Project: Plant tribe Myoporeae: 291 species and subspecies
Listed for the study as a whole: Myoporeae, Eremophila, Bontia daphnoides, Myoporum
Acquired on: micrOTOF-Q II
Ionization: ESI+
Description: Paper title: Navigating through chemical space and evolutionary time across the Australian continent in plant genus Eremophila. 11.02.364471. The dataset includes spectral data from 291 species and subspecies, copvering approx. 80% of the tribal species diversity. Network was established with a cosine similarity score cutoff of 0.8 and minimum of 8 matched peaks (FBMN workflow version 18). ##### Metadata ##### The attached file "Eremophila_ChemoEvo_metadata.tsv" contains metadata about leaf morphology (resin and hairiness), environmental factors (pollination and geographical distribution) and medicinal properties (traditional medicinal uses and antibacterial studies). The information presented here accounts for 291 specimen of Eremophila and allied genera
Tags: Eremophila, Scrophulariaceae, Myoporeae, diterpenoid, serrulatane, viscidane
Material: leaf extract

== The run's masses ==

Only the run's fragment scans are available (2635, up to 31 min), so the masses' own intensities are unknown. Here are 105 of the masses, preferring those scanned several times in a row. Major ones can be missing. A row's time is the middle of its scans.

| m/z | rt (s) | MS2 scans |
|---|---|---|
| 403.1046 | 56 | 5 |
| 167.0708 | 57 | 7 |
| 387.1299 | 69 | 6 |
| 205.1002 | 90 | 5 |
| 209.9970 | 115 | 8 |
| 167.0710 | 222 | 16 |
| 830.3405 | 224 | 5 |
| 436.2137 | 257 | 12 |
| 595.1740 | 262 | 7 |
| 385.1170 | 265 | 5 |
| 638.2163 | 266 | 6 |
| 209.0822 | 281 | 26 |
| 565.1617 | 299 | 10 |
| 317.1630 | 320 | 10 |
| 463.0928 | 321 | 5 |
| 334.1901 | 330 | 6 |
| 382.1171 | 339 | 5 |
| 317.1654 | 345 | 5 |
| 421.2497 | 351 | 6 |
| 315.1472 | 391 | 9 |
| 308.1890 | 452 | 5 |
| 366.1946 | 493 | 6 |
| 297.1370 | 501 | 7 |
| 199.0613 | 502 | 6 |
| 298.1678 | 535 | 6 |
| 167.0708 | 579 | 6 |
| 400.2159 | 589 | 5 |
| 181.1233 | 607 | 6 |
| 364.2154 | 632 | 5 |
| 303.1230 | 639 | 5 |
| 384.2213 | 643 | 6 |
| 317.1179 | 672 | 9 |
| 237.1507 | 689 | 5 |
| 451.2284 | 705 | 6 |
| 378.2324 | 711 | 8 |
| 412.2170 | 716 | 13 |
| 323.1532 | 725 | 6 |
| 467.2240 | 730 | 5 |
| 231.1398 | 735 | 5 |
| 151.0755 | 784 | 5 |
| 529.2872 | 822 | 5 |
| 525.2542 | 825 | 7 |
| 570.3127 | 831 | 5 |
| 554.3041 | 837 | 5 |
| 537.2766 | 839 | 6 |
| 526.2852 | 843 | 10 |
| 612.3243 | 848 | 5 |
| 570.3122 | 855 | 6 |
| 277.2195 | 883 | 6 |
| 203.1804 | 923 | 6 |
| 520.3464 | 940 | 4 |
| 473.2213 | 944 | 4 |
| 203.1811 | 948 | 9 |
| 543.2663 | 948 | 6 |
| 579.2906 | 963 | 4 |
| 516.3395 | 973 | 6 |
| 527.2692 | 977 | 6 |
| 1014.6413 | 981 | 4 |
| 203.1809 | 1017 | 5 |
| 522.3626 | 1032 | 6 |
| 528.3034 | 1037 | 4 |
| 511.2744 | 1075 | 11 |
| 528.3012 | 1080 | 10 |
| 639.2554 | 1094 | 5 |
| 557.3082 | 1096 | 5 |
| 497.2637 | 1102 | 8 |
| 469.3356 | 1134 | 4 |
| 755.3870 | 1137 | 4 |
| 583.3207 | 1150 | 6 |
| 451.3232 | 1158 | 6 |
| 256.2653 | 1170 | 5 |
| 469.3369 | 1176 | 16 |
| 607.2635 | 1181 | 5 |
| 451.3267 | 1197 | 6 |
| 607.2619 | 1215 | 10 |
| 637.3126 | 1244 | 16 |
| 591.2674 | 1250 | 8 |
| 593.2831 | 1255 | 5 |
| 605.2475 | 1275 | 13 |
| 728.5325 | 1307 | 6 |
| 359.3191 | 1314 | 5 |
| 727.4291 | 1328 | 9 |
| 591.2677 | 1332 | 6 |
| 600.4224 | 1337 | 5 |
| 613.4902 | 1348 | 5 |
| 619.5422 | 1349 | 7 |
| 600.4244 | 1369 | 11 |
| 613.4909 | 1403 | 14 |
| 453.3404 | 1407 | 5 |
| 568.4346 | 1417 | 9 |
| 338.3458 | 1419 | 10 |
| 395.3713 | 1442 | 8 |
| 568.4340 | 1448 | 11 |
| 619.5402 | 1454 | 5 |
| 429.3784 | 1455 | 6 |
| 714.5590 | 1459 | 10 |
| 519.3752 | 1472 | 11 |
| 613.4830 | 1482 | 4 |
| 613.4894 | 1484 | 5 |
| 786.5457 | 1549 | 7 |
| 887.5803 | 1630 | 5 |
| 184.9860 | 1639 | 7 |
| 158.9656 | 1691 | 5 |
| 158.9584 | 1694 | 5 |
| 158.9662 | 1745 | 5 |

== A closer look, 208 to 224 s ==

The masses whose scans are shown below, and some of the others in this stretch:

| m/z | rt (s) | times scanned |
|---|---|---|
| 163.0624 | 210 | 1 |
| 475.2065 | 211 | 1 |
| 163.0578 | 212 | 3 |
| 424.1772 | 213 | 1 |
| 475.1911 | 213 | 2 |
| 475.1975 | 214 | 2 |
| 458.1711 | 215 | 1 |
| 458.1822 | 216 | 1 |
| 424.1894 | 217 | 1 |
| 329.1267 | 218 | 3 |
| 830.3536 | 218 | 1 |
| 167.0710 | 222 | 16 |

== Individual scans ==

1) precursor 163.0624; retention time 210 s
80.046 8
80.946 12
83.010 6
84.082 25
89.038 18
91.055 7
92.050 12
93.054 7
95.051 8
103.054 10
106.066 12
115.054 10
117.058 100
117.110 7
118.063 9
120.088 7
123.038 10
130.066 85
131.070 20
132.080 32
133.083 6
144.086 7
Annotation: Fragments with one fitting formula: 103.054 C8H7+, 92.050 C6H6N+, 91.055 C7H7+.

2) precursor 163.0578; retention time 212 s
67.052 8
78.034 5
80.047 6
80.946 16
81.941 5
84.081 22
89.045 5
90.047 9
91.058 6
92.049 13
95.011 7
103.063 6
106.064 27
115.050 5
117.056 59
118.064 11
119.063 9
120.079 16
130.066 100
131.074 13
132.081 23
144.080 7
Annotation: No confident match or formula.

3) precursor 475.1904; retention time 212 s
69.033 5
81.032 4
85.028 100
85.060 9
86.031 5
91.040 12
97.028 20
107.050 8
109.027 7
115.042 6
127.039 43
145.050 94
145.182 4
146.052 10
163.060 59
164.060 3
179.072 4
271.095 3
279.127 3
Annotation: Putatively amygdalin (C20H27NO11, [M+NH4]+): N#CC(OC1OC(COC2OC(CO)C(O)C(O)C2O)C(O)C(O)C1O)c1ccccc1 Stereochemistry is not determined. Compound class: Organic oxygen compounds / Organooxygen compounds.
Peaks: 69.033 = C4H5O+; 85.028 = C4H5O2+; 91.040 = C3H7O3+; 97.028 = C5H5O2+; 107.050 = C7H7O+; 109.027 = C6H5O2+; 127.039 = C6H7O3+; 145.050 = C6H9O4+; 163.060 = C6H11O5+

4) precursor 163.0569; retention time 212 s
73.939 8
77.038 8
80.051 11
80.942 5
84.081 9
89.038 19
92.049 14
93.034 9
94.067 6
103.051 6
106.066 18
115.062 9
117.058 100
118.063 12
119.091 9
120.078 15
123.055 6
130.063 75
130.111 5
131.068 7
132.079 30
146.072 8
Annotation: No annotation.

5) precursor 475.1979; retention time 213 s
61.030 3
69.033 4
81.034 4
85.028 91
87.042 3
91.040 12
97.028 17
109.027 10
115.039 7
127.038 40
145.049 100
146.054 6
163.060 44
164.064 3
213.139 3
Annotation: [M+NH4]+ of C20H27NO11; a weak lead is amygdalin, N#CC(OC1OC(COC2OC(CO)C(O)C(O)C2O)C(O)C(O)C1O)c1ccccc1 or something close to it. Confidence 0.57. Class: Organooxygen compounds.
Peaks: 69.033 = C4H5O+; 81.034 = C5H5O+; 85.028 = C4H5O2+; 91.040 = C3H7O3+; 97.028 = C5H5O2+; 109.027 = C6H5O2+; 115.039 = C5H7O3+; 127.038 = C6H7O3+; 145.049 = C6H9O4+; 163.060 = C6H11O5+

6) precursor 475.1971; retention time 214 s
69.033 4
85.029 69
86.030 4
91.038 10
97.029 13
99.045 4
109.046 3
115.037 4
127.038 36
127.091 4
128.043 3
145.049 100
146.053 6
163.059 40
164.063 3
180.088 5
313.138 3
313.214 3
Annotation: [M+NH4]+ of C20H27NO11; a weak lead is amygdalin, N#CC(OC1OC(COC2OC(CO)C(O)C(O)C2O)C(O)C(O)C1O)c1ccccc1 or something close to it. Confidence 0.57. Class: Organooxygen compounds.
Peaks: 85.029 = C4H5O2+; 91.038 = C3H7O3+; 97.029 = C5H5O2+; 99.045 = C5H7O2+; 115.037 = C5H7O3+; 127.038 = C6H7O3+; 145.049 = C6H9O4+; 163.059 = C6H11O5+

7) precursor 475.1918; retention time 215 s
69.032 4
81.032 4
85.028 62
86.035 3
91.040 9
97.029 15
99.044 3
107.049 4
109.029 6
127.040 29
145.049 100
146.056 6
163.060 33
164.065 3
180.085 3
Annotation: C20H27NO11, seen as [M+NH4]+. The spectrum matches amygdalin, N#CC(OC1OC(COC2OC(CO)C(O)C(O)C2O)C(O)C(O)C1O)c1ccccc1 (MSI level 2). Regioisomers cannot be ruled out by MS2. (Organooxygen compounds).
Peaks: 69.032 = C4H5O+; 85.028 = C4H5O2+; 91.040 = C3H7O3+; 97.029 = C5H5O2+; 99.044 = C5H7O2+; 107.049 = C7H7O+; 109.029 = C6H5O2+; 145.049 = C6H9O4+; 163.060 = C6H11O5+; 180.085 = C6H14NO5+

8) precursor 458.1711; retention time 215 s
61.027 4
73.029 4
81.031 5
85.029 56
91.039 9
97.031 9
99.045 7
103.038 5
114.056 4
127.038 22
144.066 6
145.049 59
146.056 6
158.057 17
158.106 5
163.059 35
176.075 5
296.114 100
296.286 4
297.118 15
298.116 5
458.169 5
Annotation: Comes out with scan 5, and the two masses fit one molecule, C20H27NO11, as [M+NH4]+ there and [M+H]+ here. [M+H]+ of C20H27NO11: amygdalin, N#CC(OC1OC(COC2OC(CO)C(O)C(O)C2O)C(O)C(O)C1O)c1ccccc1, or an isomer much like it. Confidence 0.95. Class: Organooxygen compounds.
Peaks: 61.027 = C2H5O2+; 73.029 = C3H5O2+; 85.029 = C4H5O2+; 91.039 = C3H7O3+; 99.045 = C5H7O2+; 103.038 = C4H7O3+; 127.038 = C6H7O3+; 144.066 = C6H10NO3+; 145.049 = C6H9O4+; 163.059 = C6H11O5+; 296.114 = C14H18NO6+; 458.169 = C20H28NO11+ precursor
Chance of each structure for C20H27NO11 [M+H]+: amygdalin, N#CC(OC1OC(COC2OC(CO)C(O)C(O)C2O)C(O)C(O)C1O)c1ccccc1: 0.10; none of these: 0.90

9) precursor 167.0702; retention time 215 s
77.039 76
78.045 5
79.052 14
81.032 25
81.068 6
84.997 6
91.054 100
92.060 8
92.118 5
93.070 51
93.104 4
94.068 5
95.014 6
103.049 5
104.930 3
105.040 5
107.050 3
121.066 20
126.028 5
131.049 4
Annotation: The ion is C9H11O3+. Confidence 1.00.
Peaks: 77.039 = C6H5+; 79.052 = C6H7+; 91.054 = C7H7+; 93.070 = C7H9+; 121.066 = C8H9O+
Chance of each structure for C9H10O3 [M+H]+: 5-(furan-3-yl)-4-methyloxolan-2-one, CC1CC(=O)OC1c1ccoc1: 0.19; 5-(furan-2-yl)-4-methyloxolan-2-one, CC1CC(=O)OC1c1ccco1: 0.04; none of these: 0.77

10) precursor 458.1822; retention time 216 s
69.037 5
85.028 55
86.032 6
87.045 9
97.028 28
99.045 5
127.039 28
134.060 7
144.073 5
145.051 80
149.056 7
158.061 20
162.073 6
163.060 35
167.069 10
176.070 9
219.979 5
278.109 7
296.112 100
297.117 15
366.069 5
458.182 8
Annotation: Fragments with one fitting formula: 87.045 C4H7O2+, 85.028 C4H5O2+.

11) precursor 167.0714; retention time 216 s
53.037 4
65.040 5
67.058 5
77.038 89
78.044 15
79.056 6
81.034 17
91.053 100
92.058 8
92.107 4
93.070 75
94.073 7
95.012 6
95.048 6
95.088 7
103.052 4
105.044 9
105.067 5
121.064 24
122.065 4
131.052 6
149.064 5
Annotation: The ion is C9H11O3+. Confidence 1.00.
Peaks: 53.037 = C4H5+; 77.038 = C6H5+; 81.034 = C5H5O+; 91.053 = C7H7+; 93.070 = C7H9+; 95.012 = C5H3O2+; 95.048 = C6H7O+; 121.064 = C8H9O+
Chance of each structure for C9H10O3 [M+H]+: 5-(furan-3-yl)-4-methyloxolan-2-one, CC1CC(=O)OC1c1ccoc1: 0.20; 5-(furan-2-yl)-4-methyloxolan-2-one, CC1CC(=O)OC1c1ccco1: 0.04; none of these: 0.76

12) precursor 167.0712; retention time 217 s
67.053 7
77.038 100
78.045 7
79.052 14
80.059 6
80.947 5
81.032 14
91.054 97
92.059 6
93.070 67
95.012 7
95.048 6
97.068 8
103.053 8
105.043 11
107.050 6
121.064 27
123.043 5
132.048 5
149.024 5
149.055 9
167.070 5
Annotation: The ion is C9H11O3+. Confidence 1.00.
Peaks: 67.053 = C5H7+; 77.038 = C6H5+; 81.032 = C5H5O+; 91.054 = C7H7+; 93.070 = C7H9+; 95.012 = C5H3O2+; 95.048 = C6H7O+; 103.053 = C8H7+; 107.050 = C7H7O+; 121.064 = C8H9O+; 123.043 = C7H7O2+; 167.070 = C9H11O3+ precursor

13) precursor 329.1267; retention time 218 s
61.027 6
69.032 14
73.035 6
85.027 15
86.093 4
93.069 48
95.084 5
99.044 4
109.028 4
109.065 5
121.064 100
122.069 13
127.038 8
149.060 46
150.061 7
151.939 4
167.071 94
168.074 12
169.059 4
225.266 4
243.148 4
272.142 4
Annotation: C15H21O8+; most likely C15H20O8 as [M+H]+. No structure assigned. Confidence 0.71. Class: Prenol lipids.
Peaks: 61.027 = C2H5O2+; 69.032 = C4H5O+; 85.027 = C4H5O2+; 93.069 = C7H9+; 95.084 = C7H11+; 99.044 = C5H7O2+; 109.065 = C7H9O+; 121.064 = C8H9O+; 127.038 = C6H7O3+; 149.060 = C9H9O2+; 167.071 = C9H11O3+

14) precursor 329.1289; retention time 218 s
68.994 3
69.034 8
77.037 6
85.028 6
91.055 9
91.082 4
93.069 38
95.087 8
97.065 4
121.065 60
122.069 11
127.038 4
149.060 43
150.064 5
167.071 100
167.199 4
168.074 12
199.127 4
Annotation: C15H21O8+; most likely C15H20O8 as [M+H]+. No structure assigned. Confidence 0.71. Class: Prenol lipids.
Peaks: 69.034 = C4H5O+; 85.028 = C4H5O2+; 91.055 = C7H7+; 93.069 = C7H9+; 95.087 = C7H11+; 97.065 = C6H9O+; 121.065 = C8H9O+; 127.038 = C6H7O3+; 149.060 = C9H9O2+; 167.071 = C9H11O3+

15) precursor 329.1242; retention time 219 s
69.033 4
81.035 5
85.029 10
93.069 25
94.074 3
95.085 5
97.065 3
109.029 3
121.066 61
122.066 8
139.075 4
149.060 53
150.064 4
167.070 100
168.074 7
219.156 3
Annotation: The ion is C15H21O8+. Confidence 1.00. Class: Prenol lipids.
Peaks: 69.033 = C4H5O+; 81.035 = C5H5O+; 85.029 = C4H5O2+; 93.069 = C7H9+; 95.085 = C7H11+; 121.066 = C8H9O+; 139.075 = C8H11O2+; 149.060 = C9H9O2+; 167.070 = C9H11O3+

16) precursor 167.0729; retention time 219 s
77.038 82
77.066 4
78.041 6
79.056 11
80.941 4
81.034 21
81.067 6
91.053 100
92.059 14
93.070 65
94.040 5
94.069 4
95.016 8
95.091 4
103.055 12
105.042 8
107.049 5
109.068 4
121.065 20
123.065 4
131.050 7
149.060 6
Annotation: The ion is C9H11O3+. Confidence 1.00.
Peaks: 77.038 = C6H5+; 79.056 = C6H7+; 81.034 = C5H5O+; 91.053 = C7H7+; 93.070 = C7H9+; 103.055 = C8H7+; 107.049 = C7H7O+; 121.065 = C8H9O+; 131.050 = C9H7O+; 149.060 = C9H9O2+
Chance of each structure for C9H10O3 [M+H]+: 5-(furan-3-yl)-4-methyloxolan-2-one, CC1CC(=O)OC1c1ccoc1: 0.20; 5-(furan-2-yl)-4-methyloxolan-2-one, CC1CC(=O)OC1c1ccco1: 0.04; none of these: 0.76

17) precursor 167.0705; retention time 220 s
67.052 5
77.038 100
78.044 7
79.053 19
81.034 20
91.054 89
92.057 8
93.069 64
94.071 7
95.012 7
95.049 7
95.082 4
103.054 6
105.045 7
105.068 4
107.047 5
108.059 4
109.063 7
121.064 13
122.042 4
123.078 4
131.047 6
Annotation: The ion is C9H11O3+. Confidence 1.00.
Peaks: 77.038 = C6H5+; 79.053 = C6H7+; 81.034 = C5H5O+; 91.054 = C7H7+; 93.069 = C7H9+; 95.012 = C5H3O2+; 95.049 = C6H7O+; 103.054 = C8H7+; 109.063 = C7H9O+; 121.064 = C8H9O+; 131.047 = C9H7O+

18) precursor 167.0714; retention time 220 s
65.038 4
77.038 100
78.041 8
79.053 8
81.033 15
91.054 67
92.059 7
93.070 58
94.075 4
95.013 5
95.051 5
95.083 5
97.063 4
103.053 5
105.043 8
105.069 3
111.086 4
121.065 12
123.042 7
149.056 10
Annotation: The ion is C9H11O3+. Confidence 1.00.
Peaks: 77.038 = C6H5+; 79.053 = C6H7+; 81.033 = C5H5O+; 91.054 = C7H7+; 93.070 = C7H9+; 95.013 = C5H3O2+; 103.053 = C8H7+; 121.065 = C8H9O+

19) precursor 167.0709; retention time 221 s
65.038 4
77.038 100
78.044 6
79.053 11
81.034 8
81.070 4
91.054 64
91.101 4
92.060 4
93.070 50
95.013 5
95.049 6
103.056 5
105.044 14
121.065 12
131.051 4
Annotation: The ion is C9H11O3+. Confidence 1.00.
Peaks: 65.038 = C5H5+; 77.038 = C6H5+; 79.053 = C6H7+; 81.034 = C5H5O+; 91.054 = C7H7+; 93.070 = C7H9+; 95.013 = C5H3O2+; 95.049 = C6H7O+; 121.065 = C8H9O+

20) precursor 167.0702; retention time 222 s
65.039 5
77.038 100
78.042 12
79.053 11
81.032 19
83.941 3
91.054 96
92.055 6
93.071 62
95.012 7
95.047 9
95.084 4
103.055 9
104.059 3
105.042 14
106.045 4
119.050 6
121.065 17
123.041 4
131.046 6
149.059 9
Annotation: The ion is C9H11O3+. Confidence 1.00.
Peaks: 65.039 = C5H5+; 77.038 = C6H5+; 79.053 = C6H7+; 81.032 = C5H5O+; 91.054 = C7H7+; 93.071 = C7H9+; 95.012 = C5H3O2+; 103.055 = C8H7+; 119.050 = C8H7O+; 121.065 = C8H9O+; 149.059 = C9H9O2+

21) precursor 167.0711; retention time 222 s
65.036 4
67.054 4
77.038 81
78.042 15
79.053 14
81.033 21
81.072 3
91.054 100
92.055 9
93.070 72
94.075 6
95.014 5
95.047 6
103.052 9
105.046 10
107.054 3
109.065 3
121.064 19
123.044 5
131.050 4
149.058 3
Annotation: The ion is C9H11O3+. Confidence 1.00.
Peaks: 77.038 = C6H5+; 79.053 = C6H7+; 81.033 = C5H5O+; 91.054 = C7H7+; 93.070 = C7H9+; 95.014 = C5H3O2+; 121.064 = C8H9O+; 123.044 = C7H7O2+

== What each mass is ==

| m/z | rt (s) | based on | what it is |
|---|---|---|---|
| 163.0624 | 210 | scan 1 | unknown |
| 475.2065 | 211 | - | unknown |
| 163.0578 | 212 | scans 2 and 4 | unknown |
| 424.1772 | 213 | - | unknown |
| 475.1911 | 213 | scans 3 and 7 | putatively amygdalin or an isomer, C20H27NO11 [M+NH4]+ |
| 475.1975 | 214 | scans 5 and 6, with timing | probably [M+NH4]+ of the molecule that gives 458.1711 (amygdalin or an isomer) |
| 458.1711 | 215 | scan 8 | amygdalin or an isomer, C20H27NO11 [M+H]+ |
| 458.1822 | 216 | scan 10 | unknown |
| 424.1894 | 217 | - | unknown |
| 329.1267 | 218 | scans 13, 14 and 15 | probably C15H20O8 [M+H]+ |
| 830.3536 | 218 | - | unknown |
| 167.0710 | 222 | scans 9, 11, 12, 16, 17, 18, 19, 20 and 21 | C9H11O3+ |

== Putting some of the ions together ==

- At 215 s, 2 masses probably come from one molecule, amygdalin or an isomer (C20H27NO11): 458.1711 [M+H]+ and 475.1975 [M+NH4]+.